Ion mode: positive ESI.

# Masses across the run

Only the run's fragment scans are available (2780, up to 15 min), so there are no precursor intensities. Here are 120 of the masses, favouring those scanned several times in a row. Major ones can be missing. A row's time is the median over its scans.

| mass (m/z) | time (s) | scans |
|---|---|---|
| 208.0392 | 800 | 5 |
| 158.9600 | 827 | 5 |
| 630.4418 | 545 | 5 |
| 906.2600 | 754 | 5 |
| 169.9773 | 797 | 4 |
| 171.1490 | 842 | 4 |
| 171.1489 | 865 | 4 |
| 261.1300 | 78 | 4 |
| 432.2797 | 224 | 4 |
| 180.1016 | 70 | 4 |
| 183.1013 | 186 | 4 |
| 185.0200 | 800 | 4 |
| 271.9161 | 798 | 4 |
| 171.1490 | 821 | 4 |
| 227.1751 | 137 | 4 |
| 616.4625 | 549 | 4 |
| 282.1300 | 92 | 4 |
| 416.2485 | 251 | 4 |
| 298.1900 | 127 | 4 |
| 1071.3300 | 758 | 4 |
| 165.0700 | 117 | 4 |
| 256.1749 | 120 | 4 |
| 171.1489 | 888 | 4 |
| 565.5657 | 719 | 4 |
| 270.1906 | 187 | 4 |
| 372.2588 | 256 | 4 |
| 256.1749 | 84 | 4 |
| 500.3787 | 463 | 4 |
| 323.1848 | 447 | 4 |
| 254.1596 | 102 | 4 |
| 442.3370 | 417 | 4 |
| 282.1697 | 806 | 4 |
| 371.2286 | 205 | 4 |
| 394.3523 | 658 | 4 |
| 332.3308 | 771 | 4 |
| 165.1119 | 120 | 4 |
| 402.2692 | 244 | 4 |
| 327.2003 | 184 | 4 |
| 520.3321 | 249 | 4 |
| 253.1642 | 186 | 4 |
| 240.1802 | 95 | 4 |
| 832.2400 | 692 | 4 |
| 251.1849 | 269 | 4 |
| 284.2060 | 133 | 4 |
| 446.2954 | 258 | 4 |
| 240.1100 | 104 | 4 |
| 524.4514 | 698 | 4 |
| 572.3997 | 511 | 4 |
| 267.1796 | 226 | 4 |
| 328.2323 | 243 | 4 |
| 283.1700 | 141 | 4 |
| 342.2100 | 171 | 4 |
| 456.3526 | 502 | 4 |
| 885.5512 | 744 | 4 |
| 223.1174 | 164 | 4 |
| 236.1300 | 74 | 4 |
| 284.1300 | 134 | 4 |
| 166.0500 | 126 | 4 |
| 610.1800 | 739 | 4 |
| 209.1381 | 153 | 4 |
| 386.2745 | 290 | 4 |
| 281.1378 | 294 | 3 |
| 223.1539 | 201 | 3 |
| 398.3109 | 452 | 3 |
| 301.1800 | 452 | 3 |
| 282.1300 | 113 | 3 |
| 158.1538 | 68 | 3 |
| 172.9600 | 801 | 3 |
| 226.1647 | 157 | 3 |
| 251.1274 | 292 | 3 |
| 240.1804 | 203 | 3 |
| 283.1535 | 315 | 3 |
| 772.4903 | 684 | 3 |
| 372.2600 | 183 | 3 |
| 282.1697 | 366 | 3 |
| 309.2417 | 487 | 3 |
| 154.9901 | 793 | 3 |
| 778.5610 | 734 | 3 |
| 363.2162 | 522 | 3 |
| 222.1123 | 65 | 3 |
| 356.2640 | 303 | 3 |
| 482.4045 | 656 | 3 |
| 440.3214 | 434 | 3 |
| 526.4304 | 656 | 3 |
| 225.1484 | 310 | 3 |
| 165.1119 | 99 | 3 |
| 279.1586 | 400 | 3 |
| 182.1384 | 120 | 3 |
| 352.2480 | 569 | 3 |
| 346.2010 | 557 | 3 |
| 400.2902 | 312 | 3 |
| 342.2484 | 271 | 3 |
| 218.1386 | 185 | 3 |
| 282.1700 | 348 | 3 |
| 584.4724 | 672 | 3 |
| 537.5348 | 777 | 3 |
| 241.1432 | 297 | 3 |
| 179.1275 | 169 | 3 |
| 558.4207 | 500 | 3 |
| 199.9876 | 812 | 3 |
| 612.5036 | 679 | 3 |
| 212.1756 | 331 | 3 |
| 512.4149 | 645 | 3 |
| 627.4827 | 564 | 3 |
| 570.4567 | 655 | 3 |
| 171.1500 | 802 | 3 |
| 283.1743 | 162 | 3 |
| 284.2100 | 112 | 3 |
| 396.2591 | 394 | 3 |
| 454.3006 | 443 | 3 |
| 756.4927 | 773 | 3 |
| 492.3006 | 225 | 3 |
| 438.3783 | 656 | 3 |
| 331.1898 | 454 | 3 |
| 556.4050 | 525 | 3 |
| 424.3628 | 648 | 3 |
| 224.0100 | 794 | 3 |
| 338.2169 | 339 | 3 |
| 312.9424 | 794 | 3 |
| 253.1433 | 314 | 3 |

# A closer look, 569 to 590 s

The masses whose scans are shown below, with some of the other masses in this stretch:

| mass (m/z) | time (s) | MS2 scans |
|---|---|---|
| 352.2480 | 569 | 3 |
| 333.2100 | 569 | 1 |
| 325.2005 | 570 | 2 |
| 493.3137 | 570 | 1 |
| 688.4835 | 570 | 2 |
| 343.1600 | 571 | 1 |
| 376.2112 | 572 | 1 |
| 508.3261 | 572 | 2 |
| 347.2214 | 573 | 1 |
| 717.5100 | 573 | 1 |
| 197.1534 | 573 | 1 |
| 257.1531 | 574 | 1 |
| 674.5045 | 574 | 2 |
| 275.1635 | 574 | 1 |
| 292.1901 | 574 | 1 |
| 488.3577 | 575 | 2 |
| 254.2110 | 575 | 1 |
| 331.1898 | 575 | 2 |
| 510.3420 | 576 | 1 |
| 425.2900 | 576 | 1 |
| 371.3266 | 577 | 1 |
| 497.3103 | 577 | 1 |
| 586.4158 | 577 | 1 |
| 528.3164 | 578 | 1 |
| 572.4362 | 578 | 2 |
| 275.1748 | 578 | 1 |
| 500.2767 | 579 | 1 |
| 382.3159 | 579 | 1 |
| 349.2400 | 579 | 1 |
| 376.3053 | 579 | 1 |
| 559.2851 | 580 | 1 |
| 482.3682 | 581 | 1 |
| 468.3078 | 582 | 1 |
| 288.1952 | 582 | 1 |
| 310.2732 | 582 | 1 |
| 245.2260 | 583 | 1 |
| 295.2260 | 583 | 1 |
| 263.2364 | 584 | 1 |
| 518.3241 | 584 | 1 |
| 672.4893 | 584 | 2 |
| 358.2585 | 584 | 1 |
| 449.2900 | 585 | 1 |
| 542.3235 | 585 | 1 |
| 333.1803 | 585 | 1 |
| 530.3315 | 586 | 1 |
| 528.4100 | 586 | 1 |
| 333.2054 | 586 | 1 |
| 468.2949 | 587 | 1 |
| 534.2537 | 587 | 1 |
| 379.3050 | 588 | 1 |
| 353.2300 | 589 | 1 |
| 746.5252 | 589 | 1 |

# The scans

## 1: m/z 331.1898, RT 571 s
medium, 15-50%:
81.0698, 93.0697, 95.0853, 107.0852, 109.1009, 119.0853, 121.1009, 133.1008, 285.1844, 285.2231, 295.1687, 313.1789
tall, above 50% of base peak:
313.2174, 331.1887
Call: Ion formula C20H27O4+; adduct and structure open.
Peak assignments: 81.0698 C6H9+; 93.0697 C7H9+; 95.0853 C7H11+; 107.0852 C8H11+; 109.1009 C8H13+; 119.0853 C9H11+; 285.1844 C19H25O2+ loss of CH2O2; 295.1687 C20H23O2+ loss of 2 H2O; 313.1789 C20H25O3+ loss of H2O; 331.1887 precursor

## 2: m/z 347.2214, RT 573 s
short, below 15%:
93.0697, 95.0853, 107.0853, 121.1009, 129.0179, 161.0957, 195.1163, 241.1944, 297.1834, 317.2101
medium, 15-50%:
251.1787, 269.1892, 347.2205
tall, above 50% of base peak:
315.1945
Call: Ion C21H31O4+, likely [M+H]+ of C21H30O4; structure open.
Peak assignments: 93.0697 C7H9+; 95.0853 C7H11+; 107.0853 C8H11+; 129.0179 C5H5O4+; 161.0957 C11H13O+; 241.1944 C18H25+; 251.1787 C19H23+; 269.1892 C19H25O+ loss of C2H6O3; 297.1834 C20H25O2+; 315.1945 C20H27O3+ loss of CH4O; 317.2101 C20H29O3+ loss of CH2O; 347.2205 precursor

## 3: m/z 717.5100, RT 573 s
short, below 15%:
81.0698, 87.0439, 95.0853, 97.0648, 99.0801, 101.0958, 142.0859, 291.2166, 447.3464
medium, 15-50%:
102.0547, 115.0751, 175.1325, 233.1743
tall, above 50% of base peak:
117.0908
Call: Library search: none. No formula scored well. Small ions: 117.0908 C6H13O2+, 115.0751 C6H11O2+, 102.0547 C4H8NO2+, 101.0958 C6H13O+, 99.0801 C6H11O+.

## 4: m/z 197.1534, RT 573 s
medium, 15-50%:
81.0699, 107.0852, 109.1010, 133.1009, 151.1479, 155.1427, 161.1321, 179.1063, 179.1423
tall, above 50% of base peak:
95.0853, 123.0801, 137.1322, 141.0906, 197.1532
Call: Ion formula C12H21O2+; adduct and structure open.
Peak assignments: 81.0699 C6H9+; 95.0853 C7H11+; 107.0852 C8H11+ loss of C4H10O2; 109.1010 C8H13+ loss of C4H8O2; 123.0801 C8H11O+ loss of C4H10O; 137.1322 C10H17+ loss of C2H4O2; 141.0906 C8H13O2+ loss of C4H8; 151.1479 C11H19+ loss of CH2O2; 155.1427 C10H19O+ loss of C2H2O; 161.1321 C12H17+ loss of 2 H2O; 179.1423 C12H19O+ loss of H2O; 197.1532 precursor

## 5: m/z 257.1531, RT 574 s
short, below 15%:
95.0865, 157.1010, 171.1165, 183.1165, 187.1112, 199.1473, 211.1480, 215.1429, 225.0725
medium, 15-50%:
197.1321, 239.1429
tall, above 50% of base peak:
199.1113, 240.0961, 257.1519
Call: Ion formula C17H21O2+; adduct and structure open.
Peak assignments: 157.1010 C12H13+; 171.1165 C13H15+ loss of C4H6O2; 183.1165 C14H15+ loss of C3H6O2; 187.1112 C13H15O+ loss of C4H6O; 197.1321 C15H17+ loss of C2H4O2; 199.1113 C14H15O+ loss of C3H6O; 199.1473 C15H19+ loss of C2H2O2; 211.1480 C16H19+ loss of CH2O2; 215.1429 C15H19O+ loss of C2H2O; 239.1429 C17H19O+ loss of H2O; 257.1519 precursor

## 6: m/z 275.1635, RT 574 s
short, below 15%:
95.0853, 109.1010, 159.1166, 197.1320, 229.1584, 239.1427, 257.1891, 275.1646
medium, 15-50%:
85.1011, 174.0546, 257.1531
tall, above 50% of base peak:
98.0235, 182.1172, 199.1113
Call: Best ion formula, uncertain: C17H23O3+. Some main peaks are unassigned, so the spectrum may be mixed.

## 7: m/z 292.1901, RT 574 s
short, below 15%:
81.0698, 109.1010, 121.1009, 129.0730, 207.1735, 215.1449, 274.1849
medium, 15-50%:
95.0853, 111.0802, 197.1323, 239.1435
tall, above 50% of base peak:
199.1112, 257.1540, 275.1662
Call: Best ion formula, uncertain: C17H26NO3+. The call may need more than this one scan.
Peak assignments: 81.0698 C6H9+; 95.0853 C7H11+; 109.1010 C8H13+; 111.0802 C7H11O+; 197.1323 C15H17+; 199.1112 C14H15O+; 207.1735 C14H23O+ loss of C3H3NO2; 239.1435 C17H19O+ loss of 2 H2O + NH3; 257.1540 C17H21O2+ loss of H2O + NH3

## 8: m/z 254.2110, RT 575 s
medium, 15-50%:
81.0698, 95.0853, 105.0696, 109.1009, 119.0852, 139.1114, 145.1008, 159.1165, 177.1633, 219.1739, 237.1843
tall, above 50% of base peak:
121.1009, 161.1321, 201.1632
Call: Ion formula C15H28NO2+; adduct and structure open.
Peak assignments: 81.0698 C6H9+; 95.0853 C7H11+; 105.0696 C8H9+; 109.1009 C8H13+; 119.0852 C9H11+; 139.1114 C9H15O+; 161.1321 C12H17+; 177.1633 C13H21+ loss of C2H7NO2; 201.1632 C15H21+ loss of 2 H2O + NH3; 219.1739 C15H23O+ loss of H2O + NH3; 237.1843 C15H25O2+ loss of NH3

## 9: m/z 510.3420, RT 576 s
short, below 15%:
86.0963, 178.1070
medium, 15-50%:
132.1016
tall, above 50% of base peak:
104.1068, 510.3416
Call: Ion formula C28H48NO7+; adduct and structure open. Class: Fatty Acyls.
Peak assignments: 86.0963 C5H12N+; 104.1068 C5H14NO+; 132.1016 C6H14NO2+; 178.1070 C7H16NO4+; 510.3416 precursor

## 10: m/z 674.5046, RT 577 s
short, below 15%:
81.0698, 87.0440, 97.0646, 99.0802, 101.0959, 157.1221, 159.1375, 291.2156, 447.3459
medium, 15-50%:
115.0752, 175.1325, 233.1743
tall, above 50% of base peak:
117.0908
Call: [M+NH4]+ of C33H68O12, probably PPG (11), CC(O)COC(C)COC(C)COC(C)COC(C)COC(C)COC(C)COC(C)COC(C)COC(C)COC(C)CO. Class: Organooxygen compounds.
Peak assignments: 99.0802 C6H11O+; 101.0959 C6H13O+; 115.0752 C6H11O2+; 117.0908 C6H13O2+; 157.1221 C9H17O2+; 175.1325 C9H19O3+; 233.1743 C12H25O4+; 291.2156 C15H31O5+
Chance of each structure for C33H68O12 [M+NH4]+: PPG (11), CC(O)COC(C)COC(C)COC(C)COC(C)COC(C)COC(C)COC(C)COC(C)COC(C)COC(C)CO: 0.71; something else: 0.29

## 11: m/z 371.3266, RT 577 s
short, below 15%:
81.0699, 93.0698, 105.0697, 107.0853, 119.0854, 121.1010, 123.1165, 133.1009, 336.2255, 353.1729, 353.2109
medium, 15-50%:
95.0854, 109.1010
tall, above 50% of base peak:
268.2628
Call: Best ion formula, uncertain: C21H43N2O3+.
Peak assignments: 81.0699 C6H9+; 93.0698 C7H9+; 95.0854 C7H11+; 105.0697 C8H9+; 107.0853 C8H11+; 109.1010 C8H13+; 119.0854 C9H11+; 123.1165 C9H15+; 268.2628 C17H34NO+

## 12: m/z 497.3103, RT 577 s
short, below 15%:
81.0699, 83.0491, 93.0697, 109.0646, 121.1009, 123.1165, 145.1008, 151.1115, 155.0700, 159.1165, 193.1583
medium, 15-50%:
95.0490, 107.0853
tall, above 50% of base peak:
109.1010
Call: Ion C27H45O8+, likely [M+H]+ of C27H44O8; structure open.
Peak assignments: 81.0699 C6H9+; 83.0491 C5H7O+; 93.0697 C7H9+; 95.0490 C6H7O+; 107.0853 C8H11+; 109.0646 C7H9O+; 109.1010 C8H13+; 123.1165 C9H15+; 151.1115 C10H15O+; 155.0700 C8H11O3+; 193.1583 C13H21O+

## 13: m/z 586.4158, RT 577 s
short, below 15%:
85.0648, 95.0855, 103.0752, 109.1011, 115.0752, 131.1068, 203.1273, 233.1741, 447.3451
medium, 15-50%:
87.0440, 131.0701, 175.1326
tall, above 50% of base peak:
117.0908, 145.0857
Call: Ion C28H60NO11+, likely [M+NH4]+ of C28H56O11; structure open.
Peak assignments: 85.0648 C5H9O+; 87.0440 C4H7O2+; 95.0855 C7H11+; 103.0752 C5H11O2+; 109.1011 C8H13+; 115.0752 C6H11O2+; 117.0908 C6H13O2+; 131.0701 C6H11O3+; 131.1068 C7H15O2+; 175.1326 C9H19O3+; 203.1273 C10H19O4+; 233.1741 C12H25O4+

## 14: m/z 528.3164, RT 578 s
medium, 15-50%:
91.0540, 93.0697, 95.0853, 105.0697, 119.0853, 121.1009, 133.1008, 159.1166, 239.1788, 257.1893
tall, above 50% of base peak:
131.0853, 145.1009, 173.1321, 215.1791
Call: Best ion formula, uncertain: C27H46NO9+.
Peak assignments: 91.0540 C7H7+; 93.0697 C7H9+; 95.0853 C7H11+; 105.0697 C8H9+; 119.0853 C9H11+; 131.0853 C10H11+; 173.1321 C13H17+; 215.1791 C16H23+; 239.1788 C18H23+; 257.1893 C18H25O+

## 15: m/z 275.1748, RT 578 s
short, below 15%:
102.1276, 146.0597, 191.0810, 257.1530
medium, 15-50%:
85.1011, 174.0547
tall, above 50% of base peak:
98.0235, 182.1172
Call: Ion C16H23N2O2+, likely [M+H]+ of C16H22N2O2; structure open. Class: Benzene and substituted derivatives.
Peak assignments: 85.1011 C6H13+; 98.0235 C4H4NO2+; 102.1276 C6H16N+; 174.0547 C10H8NO2+; 182.1172 C10H16NO2+ loss of C6H7N

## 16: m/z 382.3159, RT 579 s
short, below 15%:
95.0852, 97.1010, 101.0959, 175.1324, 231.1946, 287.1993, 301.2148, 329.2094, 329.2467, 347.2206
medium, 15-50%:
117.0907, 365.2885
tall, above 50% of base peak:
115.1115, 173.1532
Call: Ion C19H44NO6+, likely [M+NH4]+ of C19H40O6; structure open. Class: Organooxygen compounds.
Peak assignments: 95.0852 C7H11+; 97.1010 C7H13+; 101.0959 C6H13O+; 115.1115 C7H15O+; 117.0907 C6H13O2+; 173.1532 C10H21O2+; 175.1324 C9H19O3+; 365.2885 C19H41O6+ loss of NH3
Chance of each structure for C19H40O6 [M+NH4]+: 5,8,11,14-tetramethyl-4,7,10,13,16-pentaoxaicosan-2-ol, CCCCOCC(C)OCC(C)OCC(C)OCC(C)OCC(C)O: 0.47; CCCCOC(C)COC(C)COC(C)COC(C)COC(C)CO: 0.11; CC(C)COC(C)COC(C)COC(C)COC(C)COC(C)CO: 0.09; something else: 0.33

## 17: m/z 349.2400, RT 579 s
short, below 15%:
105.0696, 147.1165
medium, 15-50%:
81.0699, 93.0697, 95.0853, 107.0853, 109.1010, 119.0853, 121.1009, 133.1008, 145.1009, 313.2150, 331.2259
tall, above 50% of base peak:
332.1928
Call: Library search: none. No formula scored well. Small ions: 119.0853 C9H11+, 109.1010 C8H13+, 107.0853 C8H11+, 105.0696 C8H9+, 95.0853 C7H11+, 93.0697 C7H9+, 81.0699 C6H9+.

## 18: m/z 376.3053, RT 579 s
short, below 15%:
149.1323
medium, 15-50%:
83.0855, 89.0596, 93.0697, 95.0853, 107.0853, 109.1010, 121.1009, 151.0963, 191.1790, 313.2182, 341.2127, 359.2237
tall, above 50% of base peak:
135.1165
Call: Ion C20H42NO5+, likely [M+NH4]+ of C20H38O5; structure open.
Peak assignments: 83.0855 C6H11+; 93.0697 C7H9+; 95.0853 C7H11+; 107.0853 C8H11+; 109.1010 C8H13+; 135.1165 C10H15+; 149.1323 C11H17+; 151.0963 C6H15O4+; 191.1790 C14H23+

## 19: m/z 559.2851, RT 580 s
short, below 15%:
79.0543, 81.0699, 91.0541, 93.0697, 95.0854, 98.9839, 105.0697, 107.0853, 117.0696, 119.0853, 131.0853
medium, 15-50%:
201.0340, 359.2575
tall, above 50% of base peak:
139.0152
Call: Best ion formula, uncertain: C28H48O7PS+.
Peak assignments: 79.0543 C6H7+; 81.0699 C6H9+; 91.0541 C7H7+; 93.0697 C7H9+; 95.0854 C7H11+; 98.9839 H4O4P+; 105.0697 C8H9+; 107.0853 C8H11+; 117.0696 C9H9+; 119.0853 C9H11+; 131.0853 C10H11+; 139.0152 C3H8O4P+; 359.2575 C23H35O3+

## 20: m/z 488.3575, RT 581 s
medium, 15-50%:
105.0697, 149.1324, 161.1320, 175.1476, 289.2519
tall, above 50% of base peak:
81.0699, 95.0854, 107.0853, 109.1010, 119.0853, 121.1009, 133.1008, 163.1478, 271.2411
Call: Ion C26H50NO7+, likely [M+NH4]+ of C26H46O7; structure open.
Peak assignments: 81.0699 C6H9+; 95.0854 C7H11+; 105.0697 C8H9+; 107.0853 C8H11+; 109.1010 C8H13+; 119.0853 C9H11+; 149.1324 C11H17+; 161.1320 C12H17+; 163.1478 C12H19+; 175.1476 C13H19+

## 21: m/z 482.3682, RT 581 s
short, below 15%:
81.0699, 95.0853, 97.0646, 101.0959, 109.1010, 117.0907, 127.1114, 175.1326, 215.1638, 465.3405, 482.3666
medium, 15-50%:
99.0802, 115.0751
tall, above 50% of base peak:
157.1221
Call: Ion C24H52NO8+, likely [M+NH4]+ of C24H48O8; structure open.
Peak assignments: 81.0699 C6H9+; 95.0853 C7H11+; 97.0646 C6H9O+; 99.0802 C6H11O+; 101.0959 C6H13O+; 109.1010 C8H13+; 115.0751 C6H11O2+; 117.0907 C6H13O2+; 127.1114 C8H15O+; 157.1221 C9H17O2+; 175.1326 C9H19O3+; 215.1638 C12H23O3+; 465.3405 C24H49O8+ loss of NH3; 482.3666 precursor

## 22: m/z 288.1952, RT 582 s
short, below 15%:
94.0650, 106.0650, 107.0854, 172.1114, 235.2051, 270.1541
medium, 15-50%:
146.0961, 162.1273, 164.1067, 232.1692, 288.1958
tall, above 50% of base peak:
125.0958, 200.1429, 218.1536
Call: Ion formula C18H26NO2+; adduct and structure open.
Peak assignments: 94.0650 C6H8N+; 106.0650 C7H8N+; 107.0854 C8H11+; 125.0958 C8H13O+; 146.0961 C10H12N+; 162.1273 C11H16N+; 164.1067 C10H14NO+; 172.1114 C12H14N+; 200.1429 C14H18N+ loss of C4H8O2; 218.1536 C14H20NO+ loss of C4H6O; 232.1692 C15H22NO+ loss of C3H4O; 288.1958 precursor

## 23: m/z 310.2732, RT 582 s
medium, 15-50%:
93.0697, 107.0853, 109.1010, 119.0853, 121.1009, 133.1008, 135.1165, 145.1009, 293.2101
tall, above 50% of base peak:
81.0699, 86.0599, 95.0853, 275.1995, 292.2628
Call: Ion formula C19H36NO2+; adduct and structure open.
Peak assignments: 81.0699 C6H9+; 86.0599 C4H8NO+; 93.0697 C7H9+; 95.0853 C7H11+; 107.0853 C8H11+; 109.1010 C8H13+; 119.0853 C9H11+; 135.1165 C10H15+; 292.2628 C19H34NO+ loss of H2O

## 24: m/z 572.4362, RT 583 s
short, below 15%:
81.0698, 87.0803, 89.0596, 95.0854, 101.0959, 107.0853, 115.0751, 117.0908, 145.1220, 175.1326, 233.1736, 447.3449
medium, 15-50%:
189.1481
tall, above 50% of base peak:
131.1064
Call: Ion C28H62NO10+, likely [M+NH4]+ of C28H58O10; structure open. Class: Organooxygen compounds.
Peak assignments: 89.0596 C4H9O2+; 101.0959 C6H13O+; 117.0908 C6H13O2+; 131.1064 C7H15O2+; 145.1220 C8H17O2+; 175.1326 C9H19O3+; 189.1481 C10H21O3+
Chance of each structure for C28H58O10 [M+NH4]+: COCC(C)OCC(C)OCC(C)OCC(C)OCC(C)OCC(C)OCC(C)OCC(C)OCC(C)O: 0.24; COC(C)COC(C)COC(C)COC(C)COC(C)COC(C)COC(C)COC(C)COC(C)CO: 0.09; something else: 0.67

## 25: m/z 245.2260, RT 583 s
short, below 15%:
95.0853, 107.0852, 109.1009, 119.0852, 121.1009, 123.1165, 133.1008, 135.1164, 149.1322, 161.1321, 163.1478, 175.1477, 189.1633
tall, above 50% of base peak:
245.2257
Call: Ion formula C18H29+; adduct and structure open.
Peak assignments: 95.0853 C7H11+; 107.0852 C8H11+; 109.1009 C8H13+; 119.0852 C9H11+; 123.1165 C9H15+; 135.1164 C10H15+; 149.1322 C11H17+ loss of C7H12; 161.1321 C12H17+ loss of C6H12; 163.1478 C12H19+ loss of C6H10; 175.1477 C13H19+ loss of C5H10; 189.1633 C14H21+ loss of C4H8; 245.2257 precursor

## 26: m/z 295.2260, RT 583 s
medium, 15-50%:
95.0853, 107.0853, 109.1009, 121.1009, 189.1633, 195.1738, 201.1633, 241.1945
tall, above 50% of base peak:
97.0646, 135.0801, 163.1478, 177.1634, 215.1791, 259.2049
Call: Ion C18H31O3+, likely [M+H]+ of C18H30O3; structure open.
Peak assignments: 95.0853 C7H11+; 97.0646 C6H9O+; 107.0853 C8H11+; 109.1009 C8H13+; 135.0801 C9H11O+; 163.1478 C12H19+; 177.1634 C13H21+; 189.1633 C14H21+; 195.1738 C13H23O+; 201.1633 C15H21+; 215.1791 C16H23+; 241.1945 C18H25+ loss of 3 H2O; 259.2049 C18H27O+ loss of 2 H2O

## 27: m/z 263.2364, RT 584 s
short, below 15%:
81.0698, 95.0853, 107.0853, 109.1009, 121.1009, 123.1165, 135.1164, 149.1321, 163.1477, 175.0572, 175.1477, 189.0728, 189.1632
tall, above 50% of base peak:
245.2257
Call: Ion formula C18H31O+; adduct and structure open.
Peak assignments: 81.0698 C6H9+; 95.0853 C7H11+; 107.0853 C8H11+; 109.1009 C8H13+; 123.1165 C9H15+; 135.1164 C10H15+; 149.1321 C11H17+; 163.1477 C12H19+; 175.1477 C13H19+ loss of C5H12O; 189.1632 C14H21+ loss of C4H10O; 245.2257 C18H29+ loss of H2O

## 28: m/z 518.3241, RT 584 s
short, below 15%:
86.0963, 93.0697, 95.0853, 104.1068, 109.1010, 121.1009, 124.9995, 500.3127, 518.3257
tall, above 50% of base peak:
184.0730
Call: LPC 18:3, C26H48NO7P, [M+H]+; lysophosphatidylcholine by its class-specific fragments.
Peak assignments: 86.0963 C5H12N+; 104.1068 C5H14NO+; 124.9995 C2H6O4P+; 184.0730 C5H15NO4P+; 518.3257 precursor

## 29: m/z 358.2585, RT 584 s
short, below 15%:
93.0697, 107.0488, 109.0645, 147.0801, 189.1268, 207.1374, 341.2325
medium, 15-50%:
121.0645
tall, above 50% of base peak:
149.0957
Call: The ion is best explained as C19H36NO5+.
Peak assignments: 121.0645 C8H9O+; 149.0957 C10H13O+

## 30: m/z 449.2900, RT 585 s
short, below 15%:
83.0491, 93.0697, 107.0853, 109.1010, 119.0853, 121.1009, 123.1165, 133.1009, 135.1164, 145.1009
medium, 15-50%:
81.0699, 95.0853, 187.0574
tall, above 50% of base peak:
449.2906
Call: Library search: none. No formula scored well. Small ions: 135.1164 C10H15+, 123.1165 C9H15+, 119.0853 C9H11+, 109.1010 C8H13+, 107.0853 C8H11+, 95.0853 C7H11+, 93.0697 C7H9+, 83.0491 C5H7O+, 81.0699 C6H9+.

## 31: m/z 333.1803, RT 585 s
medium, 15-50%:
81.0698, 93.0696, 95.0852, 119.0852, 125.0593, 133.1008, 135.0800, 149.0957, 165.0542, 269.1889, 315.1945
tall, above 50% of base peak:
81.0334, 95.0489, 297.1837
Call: Tentatively Isoxaben, CCC(C)(CC)c1cc(NC(=O)c2c(OC)cccc2OC)on1 (C18H24N2O4, [M+H]+). Another ion of the same compound would help confirm this.
Peak assignments: 81.0334 C5H5O+; 81.0698 C6H9+; 93.0696 C7H9+; 95.0489 C6H7O+; 95.0852 C7H11+; 119.0852 C9H11+; 125.0593 C7H9O2+; 135.0800 C9H11O+; 149.0957 C10H13O+; 165.0542 C9H9O3+

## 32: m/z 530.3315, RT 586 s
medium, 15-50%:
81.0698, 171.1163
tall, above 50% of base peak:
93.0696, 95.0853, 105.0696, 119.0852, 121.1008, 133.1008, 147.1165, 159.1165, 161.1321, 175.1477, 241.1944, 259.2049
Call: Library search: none. Formula candidates: C27H48NO9+ 0.86. Assuming C27H48NO9+: peaks explained: 259.2049 C18H27O+, 241.1944 C18H25+, 175.1477 C13H19+, 171.1163 C13H15+, 161.1321 C12H17+, 119.0852 C9H11+, 105.0696 C8H9+, 95.0853 C7H11+, 93.0696 C7H9+, 81.0698 C6H9+.

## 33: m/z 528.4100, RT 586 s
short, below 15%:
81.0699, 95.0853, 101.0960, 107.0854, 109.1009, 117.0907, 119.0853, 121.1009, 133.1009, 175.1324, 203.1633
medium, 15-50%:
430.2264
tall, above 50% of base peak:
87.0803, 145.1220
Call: [M+NH4]+ of C26H54O9; a weak lead is CCOCC(C)OCC(C)OCC(C)OCC(C)OCC(C)OCC(C)OCC(C)OCC(C)O or something close to it. Class: Organooxygen compounds.
Peak assignments: 87.0803 C5H11O+; 95.0853 C7H11+; 101.0960 C6H13O+; 117.0907 C6H13O2+; 145.1220 C8H17O2+; 175.1324 C9H19O3+; 203.1633 C11H23O3+
Chance of each structure for C26H54O9 [M+NH4]+: CCOCC(C)OCC(C)OCC(C)OCC(C)OCC(C)OCC(C)OCC(C)OCC(C)O: 0.34; CCOC(C)COC(C)COC(C)COC(C)COC(C)COC(C)COC(C)COC(C)CO: 0.11; CCC(C)C(O)OCCCOCCCOCCCOCCCOCCCOCCCOCCCO: 0.04; something else: 0.51

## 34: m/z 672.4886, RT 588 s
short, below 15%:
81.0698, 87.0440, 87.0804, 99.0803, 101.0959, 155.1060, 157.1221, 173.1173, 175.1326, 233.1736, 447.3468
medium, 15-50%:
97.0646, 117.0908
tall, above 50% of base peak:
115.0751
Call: Ion C33H70NO12+, likely [M+NH4]+ of C33H66O12; structure open.
Peak assignments: 87.0440 C4H7O2+; 97.0646 C6H9O+; 99.0803 C6H11O+; 101.0959 C6H13O+; 115.0751 C6H11O2+; 117.0908 C6H13O2+; 173.1173 C9H17O3+; 175.1326 C9H19O3+; 233.1736 C12H25O4+
Chance of each structure for C33H66O12 [M+NH4]+: CC(O)COC(C)COC(C)COC(C)COC(C)COC(C)COC(C)COC(C)COC(C)COC(C)COCC1CO1 (in silico): 0.13; something else: 0.87

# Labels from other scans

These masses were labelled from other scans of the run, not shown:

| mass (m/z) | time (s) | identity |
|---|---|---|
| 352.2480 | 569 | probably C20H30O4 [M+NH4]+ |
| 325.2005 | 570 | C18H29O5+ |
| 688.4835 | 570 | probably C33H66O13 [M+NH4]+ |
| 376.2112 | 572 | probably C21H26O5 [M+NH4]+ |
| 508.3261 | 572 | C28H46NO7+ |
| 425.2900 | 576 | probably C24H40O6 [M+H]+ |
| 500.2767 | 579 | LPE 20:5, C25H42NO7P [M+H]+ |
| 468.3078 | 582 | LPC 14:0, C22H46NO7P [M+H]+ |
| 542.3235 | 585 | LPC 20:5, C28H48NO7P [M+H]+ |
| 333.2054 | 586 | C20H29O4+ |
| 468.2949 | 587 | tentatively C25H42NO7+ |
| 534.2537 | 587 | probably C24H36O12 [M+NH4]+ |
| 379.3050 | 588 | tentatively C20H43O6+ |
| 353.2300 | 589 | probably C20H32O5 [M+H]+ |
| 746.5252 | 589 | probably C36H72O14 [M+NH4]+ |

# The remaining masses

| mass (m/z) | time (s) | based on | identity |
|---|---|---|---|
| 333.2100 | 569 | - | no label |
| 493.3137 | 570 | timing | probably [M+Na]+ of the molecule that gives 488.3577 (C26H46O7) |
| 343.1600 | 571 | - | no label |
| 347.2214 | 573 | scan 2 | probably C21H30O4 [M+H]+ |
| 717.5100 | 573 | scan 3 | no label |
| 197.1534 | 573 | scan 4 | C12H21O2+ |
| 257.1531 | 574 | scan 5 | C17H21O2+ |
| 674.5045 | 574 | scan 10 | likely PPG (11), C33H68O12 [M+NH4]+, usually a lab contaminant |
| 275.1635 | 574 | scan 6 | tentatively C17H23O3+ (the spectrum may be mixed) |
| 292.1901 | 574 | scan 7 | tentatively C17H26NO3+ |
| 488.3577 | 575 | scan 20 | probably C26H46O7 [M+NH4]+ |
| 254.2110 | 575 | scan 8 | C15H28NO2+ |
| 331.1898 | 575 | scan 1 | C20H27O4+ |
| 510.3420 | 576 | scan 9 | C28H48NO7+ |
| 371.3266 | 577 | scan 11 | tentatively C21H43N2O3+ |
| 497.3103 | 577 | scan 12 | probably C27H44O8 [M+H]+ |
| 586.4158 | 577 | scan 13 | probably C28H56O11 [M+NH4]+ |
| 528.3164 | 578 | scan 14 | tentatively C27H46NO9+ |
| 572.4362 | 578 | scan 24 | probably C28H58O10 [M+NH4]+, in a PEG-type series, so probably a contaminant |
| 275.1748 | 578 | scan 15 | probably C16H22N2O2 [M+H]+ |
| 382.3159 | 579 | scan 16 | probably C19H40O6 [M+NH4]+ |
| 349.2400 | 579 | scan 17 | no label |
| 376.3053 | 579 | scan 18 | probably C20H38O5 [M+NH4]+ |
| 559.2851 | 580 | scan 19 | tentatively C28H48O7PS+ |
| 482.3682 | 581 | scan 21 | probably C24H48O8 [M+NH4]+ |
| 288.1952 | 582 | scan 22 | C18H26NO2+ |
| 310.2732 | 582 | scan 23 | C19H36NO2+ |
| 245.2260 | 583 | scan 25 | C18H29+ |
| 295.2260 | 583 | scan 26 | probably C18H30O3 [M+H]+ |
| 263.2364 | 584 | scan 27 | C18H31O+ |
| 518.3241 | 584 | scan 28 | LPC 18:3, C26H48NO7P [M+H]+ |
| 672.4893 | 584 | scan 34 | probably C33H66O12 [M+NH4]+ |
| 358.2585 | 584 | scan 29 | C19H36NO5+ |
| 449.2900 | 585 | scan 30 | no label |
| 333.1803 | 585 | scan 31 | tentatively Isoxaben, C18H24N2O4 [M+H]+ |
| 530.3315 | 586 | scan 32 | no label |
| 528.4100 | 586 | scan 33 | tentatively CCOCC(C)OCC(C)OCC(C)OCC(C)OCC(C)OCC(C)OCC(C)OCC(C)O or an isomer, C26H54O9 [M+NH4]+, usually a lab contaminant |

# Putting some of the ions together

- At 575 s, 2 masses probably come from one molecule, C26H46O7: 488.3577 [M+NH4]+ and 493.3137 [M+Na]+.